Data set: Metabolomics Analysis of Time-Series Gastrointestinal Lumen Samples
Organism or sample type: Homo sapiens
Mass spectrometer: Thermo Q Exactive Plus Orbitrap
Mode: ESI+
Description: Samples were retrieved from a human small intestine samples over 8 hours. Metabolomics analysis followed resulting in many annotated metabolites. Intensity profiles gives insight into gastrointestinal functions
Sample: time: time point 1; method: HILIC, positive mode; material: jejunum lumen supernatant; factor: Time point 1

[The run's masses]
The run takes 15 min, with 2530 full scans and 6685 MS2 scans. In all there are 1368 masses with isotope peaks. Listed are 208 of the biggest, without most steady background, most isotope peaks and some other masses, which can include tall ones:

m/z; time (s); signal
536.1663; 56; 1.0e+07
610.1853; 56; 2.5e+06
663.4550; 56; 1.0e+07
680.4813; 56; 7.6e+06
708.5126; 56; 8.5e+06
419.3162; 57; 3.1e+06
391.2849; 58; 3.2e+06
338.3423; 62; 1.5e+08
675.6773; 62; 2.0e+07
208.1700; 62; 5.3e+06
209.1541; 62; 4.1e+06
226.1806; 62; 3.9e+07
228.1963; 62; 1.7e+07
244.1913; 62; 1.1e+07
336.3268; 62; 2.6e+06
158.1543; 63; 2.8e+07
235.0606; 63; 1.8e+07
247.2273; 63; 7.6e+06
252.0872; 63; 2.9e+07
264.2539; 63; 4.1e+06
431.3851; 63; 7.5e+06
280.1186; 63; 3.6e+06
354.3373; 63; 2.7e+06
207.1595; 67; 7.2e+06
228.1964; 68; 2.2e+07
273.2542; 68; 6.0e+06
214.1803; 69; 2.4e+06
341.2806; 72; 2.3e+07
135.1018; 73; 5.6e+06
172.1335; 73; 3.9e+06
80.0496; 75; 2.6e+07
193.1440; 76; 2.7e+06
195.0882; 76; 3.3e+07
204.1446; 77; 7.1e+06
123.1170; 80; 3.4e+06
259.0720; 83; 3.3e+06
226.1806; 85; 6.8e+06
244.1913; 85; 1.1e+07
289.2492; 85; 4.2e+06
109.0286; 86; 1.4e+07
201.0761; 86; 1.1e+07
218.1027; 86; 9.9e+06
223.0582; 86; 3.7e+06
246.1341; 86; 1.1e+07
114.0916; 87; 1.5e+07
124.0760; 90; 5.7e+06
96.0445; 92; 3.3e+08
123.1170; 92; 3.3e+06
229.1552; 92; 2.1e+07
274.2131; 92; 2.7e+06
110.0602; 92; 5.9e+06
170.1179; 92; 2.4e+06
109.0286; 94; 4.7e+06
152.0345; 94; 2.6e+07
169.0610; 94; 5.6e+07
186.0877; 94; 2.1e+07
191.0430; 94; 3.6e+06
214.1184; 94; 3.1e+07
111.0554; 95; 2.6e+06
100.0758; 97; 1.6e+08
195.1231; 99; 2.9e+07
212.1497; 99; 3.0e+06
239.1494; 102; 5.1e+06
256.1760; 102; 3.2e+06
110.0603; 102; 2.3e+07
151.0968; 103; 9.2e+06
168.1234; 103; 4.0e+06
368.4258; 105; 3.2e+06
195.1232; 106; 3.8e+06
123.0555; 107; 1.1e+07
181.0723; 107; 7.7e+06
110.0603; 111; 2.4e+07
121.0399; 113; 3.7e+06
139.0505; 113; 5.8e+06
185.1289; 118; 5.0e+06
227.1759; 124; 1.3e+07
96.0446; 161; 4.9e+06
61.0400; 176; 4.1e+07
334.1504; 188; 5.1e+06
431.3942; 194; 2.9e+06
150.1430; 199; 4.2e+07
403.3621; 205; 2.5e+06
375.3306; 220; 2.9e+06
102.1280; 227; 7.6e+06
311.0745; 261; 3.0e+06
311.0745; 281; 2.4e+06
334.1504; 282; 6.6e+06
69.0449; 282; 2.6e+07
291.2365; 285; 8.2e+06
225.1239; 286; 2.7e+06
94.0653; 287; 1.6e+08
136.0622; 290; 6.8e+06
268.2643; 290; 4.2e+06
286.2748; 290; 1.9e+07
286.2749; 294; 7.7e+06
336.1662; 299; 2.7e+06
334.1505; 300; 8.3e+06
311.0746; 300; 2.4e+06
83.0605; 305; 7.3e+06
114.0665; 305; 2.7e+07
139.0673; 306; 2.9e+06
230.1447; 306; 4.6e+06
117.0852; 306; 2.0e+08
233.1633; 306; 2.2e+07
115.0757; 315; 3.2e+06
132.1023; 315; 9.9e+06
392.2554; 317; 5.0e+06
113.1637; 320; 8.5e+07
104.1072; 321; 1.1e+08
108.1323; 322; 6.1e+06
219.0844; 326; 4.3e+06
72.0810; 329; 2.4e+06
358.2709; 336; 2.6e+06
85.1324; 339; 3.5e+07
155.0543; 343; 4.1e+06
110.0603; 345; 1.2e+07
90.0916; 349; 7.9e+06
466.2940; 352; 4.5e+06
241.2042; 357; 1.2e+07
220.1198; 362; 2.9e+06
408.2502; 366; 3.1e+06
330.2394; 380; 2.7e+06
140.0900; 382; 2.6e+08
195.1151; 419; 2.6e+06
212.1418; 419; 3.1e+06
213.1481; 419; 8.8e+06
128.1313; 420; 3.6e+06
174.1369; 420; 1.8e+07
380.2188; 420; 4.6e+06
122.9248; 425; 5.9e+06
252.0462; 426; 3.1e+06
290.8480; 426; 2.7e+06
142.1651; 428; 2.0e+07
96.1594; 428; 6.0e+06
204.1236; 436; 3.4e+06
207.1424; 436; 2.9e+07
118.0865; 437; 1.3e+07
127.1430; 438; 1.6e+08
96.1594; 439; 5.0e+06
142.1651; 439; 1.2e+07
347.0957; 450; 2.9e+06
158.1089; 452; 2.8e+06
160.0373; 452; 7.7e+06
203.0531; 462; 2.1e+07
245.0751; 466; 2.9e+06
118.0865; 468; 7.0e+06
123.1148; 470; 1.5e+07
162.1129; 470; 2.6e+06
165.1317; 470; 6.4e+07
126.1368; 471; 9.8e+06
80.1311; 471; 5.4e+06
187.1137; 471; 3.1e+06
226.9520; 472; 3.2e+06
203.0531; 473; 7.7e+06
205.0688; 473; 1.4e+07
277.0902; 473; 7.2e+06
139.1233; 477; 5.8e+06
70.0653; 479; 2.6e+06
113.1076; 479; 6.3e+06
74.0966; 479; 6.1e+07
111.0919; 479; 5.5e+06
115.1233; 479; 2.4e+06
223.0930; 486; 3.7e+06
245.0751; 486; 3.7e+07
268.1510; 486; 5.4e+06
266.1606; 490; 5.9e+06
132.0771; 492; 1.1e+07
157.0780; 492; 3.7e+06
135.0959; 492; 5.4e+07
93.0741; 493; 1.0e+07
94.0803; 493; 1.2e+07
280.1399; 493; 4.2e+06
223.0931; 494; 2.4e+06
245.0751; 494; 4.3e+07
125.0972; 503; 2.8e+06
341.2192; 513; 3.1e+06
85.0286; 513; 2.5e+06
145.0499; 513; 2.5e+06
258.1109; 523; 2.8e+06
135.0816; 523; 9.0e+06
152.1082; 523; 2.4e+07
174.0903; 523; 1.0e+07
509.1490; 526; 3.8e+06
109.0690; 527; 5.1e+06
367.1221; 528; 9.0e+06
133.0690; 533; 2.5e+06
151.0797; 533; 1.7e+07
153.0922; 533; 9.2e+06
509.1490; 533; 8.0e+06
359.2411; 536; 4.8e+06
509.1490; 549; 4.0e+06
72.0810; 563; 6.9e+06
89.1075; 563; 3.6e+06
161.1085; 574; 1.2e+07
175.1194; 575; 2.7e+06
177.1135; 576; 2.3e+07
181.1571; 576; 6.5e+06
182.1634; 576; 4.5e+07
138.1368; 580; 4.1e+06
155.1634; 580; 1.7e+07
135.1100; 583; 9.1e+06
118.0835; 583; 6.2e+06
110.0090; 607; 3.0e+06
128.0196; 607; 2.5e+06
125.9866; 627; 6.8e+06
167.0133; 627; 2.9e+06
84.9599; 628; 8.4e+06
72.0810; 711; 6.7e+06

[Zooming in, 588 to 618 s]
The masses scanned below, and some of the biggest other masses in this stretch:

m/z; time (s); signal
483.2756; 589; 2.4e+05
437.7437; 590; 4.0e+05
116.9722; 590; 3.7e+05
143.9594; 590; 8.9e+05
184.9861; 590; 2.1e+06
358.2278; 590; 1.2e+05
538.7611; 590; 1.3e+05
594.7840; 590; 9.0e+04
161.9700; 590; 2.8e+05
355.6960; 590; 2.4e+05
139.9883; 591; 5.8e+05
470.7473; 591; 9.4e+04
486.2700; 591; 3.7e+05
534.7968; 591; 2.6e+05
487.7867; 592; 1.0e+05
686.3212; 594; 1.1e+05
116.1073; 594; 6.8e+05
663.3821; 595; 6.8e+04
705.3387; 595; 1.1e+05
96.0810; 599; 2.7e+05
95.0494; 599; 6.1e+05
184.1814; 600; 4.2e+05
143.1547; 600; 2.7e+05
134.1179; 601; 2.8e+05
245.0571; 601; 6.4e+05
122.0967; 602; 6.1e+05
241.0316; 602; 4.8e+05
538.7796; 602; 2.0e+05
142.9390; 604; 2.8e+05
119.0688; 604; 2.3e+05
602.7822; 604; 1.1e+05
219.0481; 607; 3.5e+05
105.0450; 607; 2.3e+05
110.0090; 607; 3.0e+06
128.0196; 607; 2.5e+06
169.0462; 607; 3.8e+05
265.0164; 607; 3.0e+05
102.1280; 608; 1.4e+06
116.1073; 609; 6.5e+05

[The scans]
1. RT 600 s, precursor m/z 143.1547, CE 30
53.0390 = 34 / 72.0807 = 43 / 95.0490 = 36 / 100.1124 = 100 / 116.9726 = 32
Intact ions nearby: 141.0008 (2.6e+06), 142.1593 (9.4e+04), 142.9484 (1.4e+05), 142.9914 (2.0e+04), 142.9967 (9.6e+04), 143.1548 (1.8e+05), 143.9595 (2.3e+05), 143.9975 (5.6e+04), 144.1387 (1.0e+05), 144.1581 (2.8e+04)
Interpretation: Ion formula C8H19N2+; adduct and structure open.
Fragment ions: m/z 100.1124 C6H14N+ (C2H5N lost) | m/z 72.0807 C4H10N+ (C4H9N lost) | m/z 53.0390 C4H5+

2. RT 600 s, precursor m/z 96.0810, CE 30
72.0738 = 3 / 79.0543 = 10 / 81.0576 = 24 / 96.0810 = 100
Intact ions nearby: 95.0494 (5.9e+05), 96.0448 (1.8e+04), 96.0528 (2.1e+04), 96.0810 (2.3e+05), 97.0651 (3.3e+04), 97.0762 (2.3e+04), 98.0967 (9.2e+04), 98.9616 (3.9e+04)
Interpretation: C6H10N+; most likely C6H9N as [M+H]+. No structure assigned.
Ranked candidates for C6H9N [M+H]+: 2,5-Dimethyl-1H-pyrrole, Cc1ccc(C)[nH]1 (47%) | 2,4-dimethyl-1H-pyrrole, Cc1c[nH]c(C)c1 (8%) | 2,3-dimethyl-1H-pyrrole, Cc1cc[nH]c1C (3%) | none of these (42%)
Fragment ions: m/z 96.0810 C6H10N+ (precursor) | m/z 79.0543 C6H7+ (NH3 lost)

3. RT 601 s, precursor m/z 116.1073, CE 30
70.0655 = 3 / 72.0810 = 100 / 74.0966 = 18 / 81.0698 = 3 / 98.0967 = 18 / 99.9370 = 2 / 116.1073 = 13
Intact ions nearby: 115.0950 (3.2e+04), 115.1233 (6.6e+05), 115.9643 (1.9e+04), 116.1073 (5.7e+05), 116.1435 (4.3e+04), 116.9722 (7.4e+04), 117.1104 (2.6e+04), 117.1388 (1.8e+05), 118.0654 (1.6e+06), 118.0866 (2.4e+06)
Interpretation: Ion formula C6H14NO+; adduct and structure open.
Fragment ions: m/z 116.1073 C6H14NO+ (precursor) | m/z 98.0967 C6H12N+ (H2O lost) | m/z 74.0966 C4H12N+ (C2H2O lost) | m/z 72.0810 C4H10N+ (C2H4O lost)

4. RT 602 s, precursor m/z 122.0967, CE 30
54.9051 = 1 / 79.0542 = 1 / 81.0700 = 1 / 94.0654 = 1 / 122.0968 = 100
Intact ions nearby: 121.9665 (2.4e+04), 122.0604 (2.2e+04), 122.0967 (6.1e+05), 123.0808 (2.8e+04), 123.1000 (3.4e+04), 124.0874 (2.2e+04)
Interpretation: Ion formula C8H12N+; adduct and structure open.
Fragment ions: m/z 122.0968 C8H12N+ (precursor) | m/z 94.0654 C6H8N+ (C2H4 lost) | m/z 81.0700 C6H9+ (C2H3N lost) | m/z 79.0542 C6H7+ (C2H5N lost)

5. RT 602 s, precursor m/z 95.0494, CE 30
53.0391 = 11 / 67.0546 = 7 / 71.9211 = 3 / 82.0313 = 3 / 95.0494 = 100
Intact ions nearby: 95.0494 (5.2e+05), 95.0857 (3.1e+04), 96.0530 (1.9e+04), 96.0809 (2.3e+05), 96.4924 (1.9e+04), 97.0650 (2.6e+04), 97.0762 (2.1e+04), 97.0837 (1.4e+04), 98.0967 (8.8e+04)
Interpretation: Ion formula C6H7O+; adduct and structure open.
Ranked candidates: 2-ethynylbut-3-enal, C#CC(C=C)C=O as [M+H]+ (7%) | 5-Methylfurfuryl alcohol, Cc1ccc(CO)o1 as [M+H-H2O]+ (4%) | none of these (89%)
Fragment ions: m/z 95.0494 C6H7O+ (precursor) | m/z 67.0546 C5H7+ (CO lost) | m/z 53.0391 C4H5+ (C2H2O lost)

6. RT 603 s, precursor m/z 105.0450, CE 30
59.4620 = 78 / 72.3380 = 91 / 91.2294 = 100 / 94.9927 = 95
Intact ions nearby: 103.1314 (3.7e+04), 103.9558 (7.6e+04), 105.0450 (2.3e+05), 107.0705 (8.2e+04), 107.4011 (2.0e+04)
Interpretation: Tentative composition C6H5N2+. May be an in-source fragment. Some main peaks are unassigned, so the spectrum may be mixed.

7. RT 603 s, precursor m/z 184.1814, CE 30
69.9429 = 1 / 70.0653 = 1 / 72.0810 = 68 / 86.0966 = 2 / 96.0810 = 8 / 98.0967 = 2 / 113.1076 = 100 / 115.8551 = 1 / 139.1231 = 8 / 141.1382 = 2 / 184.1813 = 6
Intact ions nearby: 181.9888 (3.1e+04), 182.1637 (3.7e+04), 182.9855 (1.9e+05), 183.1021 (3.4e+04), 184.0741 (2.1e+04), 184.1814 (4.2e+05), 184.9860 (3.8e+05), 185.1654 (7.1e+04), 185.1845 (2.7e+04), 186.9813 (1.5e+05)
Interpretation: Ion formula C10H22N3+; adduct and structure open.
Fragment ions: m/z 184.1813 C10H22N3+ (precursor) | m/z 139.1231 C8H15N2+ (C2H7N lost) | m/z 113.1076 C6H13N2+ (C4H9N lost) | m/z 96.0810 C6H10N+ (C4H12N2 lost) | m/z 72.0810 C4H10N+

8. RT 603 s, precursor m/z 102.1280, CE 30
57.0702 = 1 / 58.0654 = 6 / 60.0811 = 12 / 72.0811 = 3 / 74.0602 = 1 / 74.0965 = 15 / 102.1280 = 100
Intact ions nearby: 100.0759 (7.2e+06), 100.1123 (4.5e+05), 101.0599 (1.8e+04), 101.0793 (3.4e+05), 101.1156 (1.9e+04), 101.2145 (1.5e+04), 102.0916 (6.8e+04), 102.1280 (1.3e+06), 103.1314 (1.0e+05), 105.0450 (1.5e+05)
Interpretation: Ion formula C6H16N+; adduct and structure open.
Fragment ions: m/z 102.1280 C6H16N+ (precursor) | m/z 74.0965 C4H12N+ (C2H4 lost) | m/z 72.0811 C4H10N+ (C2H6 lost) | m/z 60.0811 C3H10N+ (C3H6 lost) | m/z 58.0654 C3H8N+ (C3H8 lost) | m/z 57.0702 C4H9+ (C2H7N lost)

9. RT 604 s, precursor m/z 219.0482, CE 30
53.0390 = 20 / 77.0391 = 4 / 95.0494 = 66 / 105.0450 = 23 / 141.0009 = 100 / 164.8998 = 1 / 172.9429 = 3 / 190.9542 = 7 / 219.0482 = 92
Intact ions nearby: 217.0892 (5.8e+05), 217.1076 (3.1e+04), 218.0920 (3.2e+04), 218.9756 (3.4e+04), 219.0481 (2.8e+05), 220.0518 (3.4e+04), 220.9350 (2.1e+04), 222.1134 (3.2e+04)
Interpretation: C12H11O2S+; most likely C12H10O2S as [M+H]+. No structure assigned. Likely class: Benzene and substituted derivatives.
Ranked candidates for C12H10O2S [M+H]+: Diphenylsulfone, O=S(=O)(c1ccccc1)c1ccccc1 (47%) | none of these (53%)
Fragment ions: m/z 219.0482 C12H11O2S+ (precursor) | m/z 141.0009 C6H5O2S+ (C6H6 lost) | m/z 95.0494 C6H7O+ | m/z 53.0390 C4H5+

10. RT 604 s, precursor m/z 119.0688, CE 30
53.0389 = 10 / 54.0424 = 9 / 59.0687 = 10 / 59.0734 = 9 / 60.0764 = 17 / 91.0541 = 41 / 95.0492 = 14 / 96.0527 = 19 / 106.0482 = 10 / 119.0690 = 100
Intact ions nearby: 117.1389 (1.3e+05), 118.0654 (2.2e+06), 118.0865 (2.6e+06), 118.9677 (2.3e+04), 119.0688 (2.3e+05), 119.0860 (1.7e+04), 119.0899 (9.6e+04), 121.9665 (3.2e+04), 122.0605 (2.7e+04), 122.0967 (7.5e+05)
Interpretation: No confident match or formula.

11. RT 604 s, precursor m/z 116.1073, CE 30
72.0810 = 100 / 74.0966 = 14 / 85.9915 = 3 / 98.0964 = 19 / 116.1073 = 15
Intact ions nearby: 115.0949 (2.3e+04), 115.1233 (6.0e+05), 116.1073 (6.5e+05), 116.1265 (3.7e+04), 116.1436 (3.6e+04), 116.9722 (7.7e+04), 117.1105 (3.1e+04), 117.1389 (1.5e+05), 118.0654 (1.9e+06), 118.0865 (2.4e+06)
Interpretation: Ion formula C6H14NO+; adduct and structure open.
Fragment ions: m/z 116.1073 C6H14NO+ (precursor) | m/z 98.0964 C6H12N+ (H2O lost) | m/z 74.0966 C4H12N+ (C2H2O lost) | m/z 72.0810 C4H10N+ (C2H4O lost)

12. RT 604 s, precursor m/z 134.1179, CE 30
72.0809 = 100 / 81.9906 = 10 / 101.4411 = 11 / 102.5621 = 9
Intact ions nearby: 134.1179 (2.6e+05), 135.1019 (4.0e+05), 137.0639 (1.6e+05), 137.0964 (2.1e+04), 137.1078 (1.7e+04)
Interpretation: C6H16NO2+; most likely C6H15NO2 as [M+H]+. No structure assigned. A better scan would help confirm this.
Ranked candidates for C6H15NO2 [M+H]+: 2-(2-(Dimethylamino)ethoxy)ethanol, CN(C)CCOCCO (11%) | 2-(3-amino-2-methylpropoxy)ethanol, CC(CN)COCCO (4%) | none of these (85%)
Fragment ions: m/z 72.0809 C4H10N+ (C2H6O2 lost)

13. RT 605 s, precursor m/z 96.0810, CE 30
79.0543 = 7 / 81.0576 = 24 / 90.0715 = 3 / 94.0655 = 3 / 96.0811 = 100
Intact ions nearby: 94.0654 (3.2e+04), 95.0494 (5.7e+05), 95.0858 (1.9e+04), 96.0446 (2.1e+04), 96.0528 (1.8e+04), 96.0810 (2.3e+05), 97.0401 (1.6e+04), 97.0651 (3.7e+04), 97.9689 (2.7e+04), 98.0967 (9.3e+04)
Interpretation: C6H10N+; most likely C6H9N as [M+H]+. No structure assigned.
Ranked candidates for C6H9N [M+H]+: 2,5-Dimethyl-1H-pyrrole, Cc1ccc(C)[nH]1 (47%) | 2,4-dimethyl-1H-pyrrole, Cc1c[nH]c(C)c1 (6%) | 2,3-dimethyl-1H-pyrrole, Cc1cc[nH]c1C (5%) | 3,4-dimethyl-1H-pyrrole, Cc1c[nH]cc1C (3%) | none of these (39%)
Fragment ions: m/z 96.0811 C6H10N+ (precursor) | m/z 79.0543 C6H7+ (NH3 lost)

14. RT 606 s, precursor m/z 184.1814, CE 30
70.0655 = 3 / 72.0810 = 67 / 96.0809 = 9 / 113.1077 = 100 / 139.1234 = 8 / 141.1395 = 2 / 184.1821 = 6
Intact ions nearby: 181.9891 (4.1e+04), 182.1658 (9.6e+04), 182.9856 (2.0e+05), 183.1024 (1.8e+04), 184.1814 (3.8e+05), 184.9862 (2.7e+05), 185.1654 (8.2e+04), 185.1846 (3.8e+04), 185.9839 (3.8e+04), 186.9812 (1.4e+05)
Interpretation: Ion formula C10H22N3+; adduct and structure open.
Fragment ions: m/z 184.1821 C10H22N3+ (precursor) | m/z 139.1234 C8H15N2+ (C2H7N lost) | m/z 113.1077 C6H13N2+ (C4H9N lost) | m/z 96.0809 C6H10N+ (C4H12N2 lost) | m/z 72.0810 C4H10N+

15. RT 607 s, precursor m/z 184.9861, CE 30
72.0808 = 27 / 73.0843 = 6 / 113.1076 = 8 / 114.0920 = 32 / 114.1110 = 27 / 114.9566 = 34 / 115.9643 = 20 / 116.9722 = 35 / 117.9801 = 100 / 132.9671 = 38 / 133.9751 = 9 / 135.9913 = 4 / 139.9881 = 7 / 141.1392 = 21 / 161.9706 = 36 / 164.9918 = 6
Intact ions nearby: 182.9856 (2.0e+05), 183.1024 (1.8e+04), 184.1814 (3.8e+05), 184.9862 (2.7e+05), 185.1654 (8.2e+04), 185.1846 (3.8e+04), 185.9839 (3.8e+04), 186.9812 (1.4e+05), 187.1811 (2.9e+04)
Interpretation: Likely inorganic or metal-containing ion.

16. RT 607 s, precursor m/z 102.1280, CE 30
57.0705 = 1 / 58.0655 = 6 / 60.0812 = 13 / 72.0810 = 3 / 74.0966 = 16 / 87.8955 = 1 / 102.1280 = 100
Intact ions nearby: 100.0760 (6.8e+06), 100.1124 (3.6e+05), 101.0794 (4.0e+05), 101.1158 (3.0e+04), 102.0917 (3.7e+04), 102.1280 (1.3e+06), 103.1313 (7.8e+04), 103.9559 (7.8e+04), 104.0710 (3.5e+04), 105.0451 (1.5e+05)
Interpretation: Ion formula C6H16N+; adduct and structure open.
Fragment ions: m/z 102.1280 C6H16N+ (precursor) | m/z 74.0966 C4H12N+ (C2H4 lost) | m/z 72.0810 C4H10N+ (C2H6 lost) | m/z 60.0812 C3H10N+ (C3H6 lost) | m/z 58.0655 C3H8N+ (C3H8 lost) | m/z 57.0705 C4H9+ (C2H7N lost)

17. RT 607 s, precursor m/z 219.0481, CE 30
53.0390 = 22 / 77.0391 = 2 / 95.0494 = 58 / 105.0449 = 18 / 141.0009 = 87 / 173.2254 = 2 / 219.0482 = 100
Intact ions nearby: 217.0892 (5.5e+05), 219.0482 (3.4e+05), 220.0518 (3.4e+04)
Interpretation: Ion formula C12H11O2S+; adduct and structure open. Likely class: Benzene and substituted derivatives.
Fragment ions: m/z 219.0482 C12H11O2S+ (precursor) | m/z 141.0009 C6H5O2S+ (C6H6 lost) | m/z 95.0494 C6H7O+ | m/z 53.0390 C4H5+

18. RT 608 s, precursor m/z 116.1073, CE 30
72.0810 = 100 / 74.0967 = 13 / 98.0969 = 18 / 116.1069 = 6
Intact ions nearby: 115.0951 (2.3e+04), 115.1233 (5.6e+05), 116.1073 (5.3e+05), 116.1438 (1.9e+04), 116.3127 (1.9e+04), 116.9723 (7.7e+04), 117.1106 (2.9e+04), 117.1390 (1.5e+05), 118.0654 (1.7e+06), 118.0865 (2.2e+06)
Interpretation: Ion formula C6H14NO+; adduct and structure open.
Fragment ions: m/z 116.1069 C6H14NO+ (precursor) | m/z 98.0969 C6H12N+ (H2O lost) | m/z 74.0967 C4H12N+ (C2H2O lost) | m/z 72.0810 C4H10N+ (C2H4O lost)

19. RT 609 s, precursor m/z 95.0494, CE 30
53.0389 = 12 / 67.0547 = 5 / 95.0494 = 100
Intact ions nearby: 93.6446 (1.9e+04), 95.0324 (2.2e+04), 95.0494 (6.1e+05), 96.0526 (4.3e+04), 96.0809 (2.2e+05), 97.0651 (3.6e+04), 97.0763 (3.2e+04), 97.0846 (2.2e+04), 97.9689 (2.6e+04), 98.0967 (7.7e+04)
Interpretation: C6H7O+; most likely C6H6O as [M+H]+. No structure assigned.
Ranked candidates for C6H6O [M+H]+: Phenol, Oc1ccccc1 (41%) | bicyclo[2.2.0]hex-5-en-2-one, O=C1CC2C=CC12 (4%) | none of these (55%)
Fragment ions: m/z 95.0494 C6H7O+ (precursor) | m/z 67.0547 C5H7+ (CO lost) | m/z 53.0389 C4H5+ (C2H2O lost)

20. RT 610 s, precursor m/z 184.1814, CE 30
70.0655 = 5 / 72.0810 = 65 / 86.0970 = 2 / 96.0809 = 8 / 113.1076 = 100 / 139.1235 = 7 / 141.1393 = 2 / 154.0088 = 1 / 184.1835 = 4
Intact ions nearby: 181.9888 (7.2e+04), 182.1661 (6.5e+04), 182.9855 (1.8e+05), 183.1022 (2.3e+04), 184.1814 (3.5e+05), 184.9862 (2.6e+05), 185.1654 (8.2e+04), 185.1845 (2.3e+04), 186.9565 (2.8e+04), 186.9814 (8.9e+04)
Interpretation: Ion formula C10H22N3+; adduct and structure open.
Fragment ions: m/z 184.1835 C10H22N3+ (precursor) | m/z 139.1235 C8H15N2+ (C2H7N lost) | m/z 113.1076 C6H13N2+ (C4H9N lost) | m/z 96.0809 C6H10N+ (C4H12N2 lost) | m/z 72.0810 C4H10N+ | m/z 70.0655 C4H8N+

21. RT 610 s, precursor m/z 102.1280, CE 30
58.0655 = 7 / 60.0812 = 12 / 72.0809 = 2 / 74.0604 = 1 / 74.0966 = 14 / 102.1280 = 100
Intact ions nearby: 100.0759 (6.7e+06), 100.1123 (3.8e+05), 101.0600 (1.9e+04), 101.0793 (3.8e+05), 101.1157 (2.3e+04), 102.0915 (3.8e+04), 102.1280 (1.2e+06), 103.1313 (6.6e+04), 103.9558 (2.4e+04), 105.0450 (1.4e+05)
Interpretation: Ion formula C6H16N+; adduct and structure open. Likely class: Organonitrogen compounds.
Fragment ions: m/z 102.1280 C6H16N+ (precursor) | m/z 74.0966 C4H12N+ (C2H4 lost) | m/z 72.0809 C4H10N+ (C2H6 lost) | m/z 60.0812 C3H10N+ (C3H6 lost) | m/z 58.0655 C3H8N+ (C3H8 lost)

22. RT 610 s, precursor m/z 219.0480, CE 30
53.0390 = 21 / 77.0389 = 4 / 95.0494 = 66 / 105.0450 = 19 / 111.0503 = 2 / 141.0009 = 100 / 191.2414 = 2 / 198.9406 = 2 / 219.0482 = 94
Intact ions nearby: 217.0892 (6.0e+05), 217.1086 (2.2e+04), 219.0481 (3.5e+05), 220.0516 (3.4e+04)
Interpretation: C12H11O2S+; most likely C12H10O2S as [M+H]+. No structure assigned. Likely class: Benzene and substituted derivatives.
Ranked candidates for C12H10O2S [M+H]+: Diphenylsulfone, O=S(=O)(c1ccccc1)c1ccccc1 (47%) | none of these (53%)
Fragment ions: m/z 219.0482 C12H11O2S+ (precursor) | m/z 141.0009 C6H5O2S+ (C6H6 lost) | m/z 95.0494 C6H7O+ | m/z 53.0390 C4H5+

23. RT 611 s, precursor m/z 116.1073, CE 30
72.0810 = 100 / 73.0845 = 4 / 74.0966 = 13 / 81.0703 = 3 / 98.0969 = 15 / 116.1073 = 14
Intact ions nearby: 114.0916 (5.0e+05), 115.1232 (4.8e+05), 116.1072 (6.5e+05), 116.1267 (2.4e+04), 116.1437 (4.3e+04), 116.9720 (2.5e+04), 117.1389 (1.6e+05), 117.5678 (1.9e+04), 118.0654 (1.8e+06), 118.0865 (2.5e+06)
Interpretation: Ion formula C6H14NO+; adduct and structure open.
Fragment ions: m/z 116.1073 C6H14NO+ (precursor) | m/z 98.0969 C6H12N+ (H2O lost) | m/z 74.0966 C4H12N+ (C2H2O lost) | m/z 72.0810 C4H10N+ (C2H4O lost)

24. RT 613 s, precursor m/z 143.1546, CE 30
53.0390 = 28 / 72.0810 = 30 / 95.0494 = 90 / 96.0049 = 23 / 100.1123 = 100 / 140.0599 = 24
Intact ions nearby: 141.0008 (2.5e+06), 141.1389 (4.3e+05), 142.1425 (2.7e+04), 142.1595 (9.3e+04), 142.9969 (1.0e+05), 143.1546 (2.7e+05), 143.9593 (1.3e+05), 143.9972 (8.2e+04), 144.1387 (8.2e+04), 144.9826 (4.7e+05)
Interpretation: Ion formula C8H19N2+; adduct and structure open.
Fragment ions: m/z 100.1123 C6H14N+ (C2H5N lost) | m/z 72.0810 C4H10N+ (C4H9N lost) | m/z 53.0390 C4H5+

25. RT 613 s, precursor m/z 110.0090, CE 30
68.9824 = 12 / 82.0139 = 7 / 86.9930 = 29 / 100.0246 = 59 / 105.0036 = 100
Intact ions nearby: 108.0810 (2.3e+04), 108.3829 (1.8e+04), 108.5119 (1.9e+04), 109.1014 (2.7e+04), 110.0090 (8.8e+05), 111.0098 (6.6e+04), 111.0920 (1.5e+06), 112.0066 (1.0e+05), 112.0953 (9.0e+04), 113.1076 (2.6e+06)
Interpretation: Probably not a sample metabolite as such: magnesium adduct ion, MgC3H4NO2+.

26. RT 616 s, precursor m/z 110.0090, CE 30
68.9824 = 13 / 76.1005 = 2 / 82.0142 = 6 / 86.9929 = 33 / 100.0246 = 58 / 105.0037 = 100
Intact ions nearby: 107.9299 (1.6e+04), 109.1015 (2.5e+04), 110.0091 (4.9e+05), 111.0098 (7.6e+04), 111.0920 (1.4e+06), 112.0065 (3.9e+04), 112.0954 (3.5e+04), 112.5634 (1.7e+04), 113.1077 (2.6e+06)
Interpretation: Probably not a sample metabolite as such: magnesium adduct ion, MgC3H4NO2+.

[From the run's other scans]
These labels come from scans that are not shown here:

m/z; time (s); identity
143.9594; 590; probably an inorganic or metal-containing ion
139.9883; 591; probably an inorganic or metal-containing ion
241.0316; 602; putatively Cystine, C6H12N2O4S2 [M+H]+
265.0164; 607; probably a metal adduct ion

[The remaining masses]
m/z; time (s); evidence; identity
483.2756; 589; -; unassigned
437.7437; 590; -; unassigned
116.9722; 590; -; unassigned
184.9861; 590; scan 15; probably an inorganic or metal-containing ion
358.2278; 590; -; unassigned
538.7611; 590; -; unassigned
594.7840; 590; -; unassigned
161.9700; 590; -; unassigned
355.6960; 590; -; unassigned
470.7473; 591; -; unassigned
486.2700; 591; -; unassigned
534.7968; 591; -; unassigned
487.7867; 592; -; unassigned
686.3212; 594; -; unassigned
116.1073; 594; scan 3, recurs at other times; C6H14NO+ (perhaps background, or a peak's tail)
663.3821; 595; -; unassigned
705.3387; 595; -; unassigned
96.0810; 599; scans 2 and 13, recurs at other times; probably C6H9N [M+H]+ (perhaps background, or a peak's tail)
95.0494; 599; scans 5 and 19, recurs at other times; probably C6H6O [M+H]+ (perhaps background, or a peak's tail)
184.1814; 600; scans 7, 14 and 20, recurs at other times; C10H22N3+ (perhaps background, or a peak's tail)
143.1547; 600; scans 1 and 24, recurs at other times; C8H19N2+ (perhaps background, or a peak's tail)
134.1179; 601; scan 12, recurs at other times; probably C6H15NO2 [M+H]+ (perhaps background, or a peak's tail)
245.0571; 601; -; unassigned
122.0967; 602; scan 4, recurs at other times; C8H12N+ (perhaps background, or a peak's tail)
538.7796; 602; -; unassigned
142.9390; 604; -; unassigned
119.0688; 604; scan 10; unassigned
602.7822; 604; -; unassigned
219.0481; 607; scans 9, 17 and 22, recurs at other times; probably C12H10O2S [M+H]+ (perhaps background, or a peak's tail)
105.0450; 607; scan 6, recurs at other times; tentatively C6H5N2+ (the spectrum may be mixed) (perhaps background, or a peak's tail)
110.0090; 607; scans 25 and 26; probably a magnesium adduct ion
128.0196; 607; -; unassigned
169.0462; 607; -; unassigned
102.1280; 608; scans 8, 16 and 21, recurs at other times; C6H16N+ (perhaps background, or a peak's tail)
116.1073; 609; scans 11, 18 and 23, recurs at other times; C6H14NO+ (perhaps background, or a peak's tail)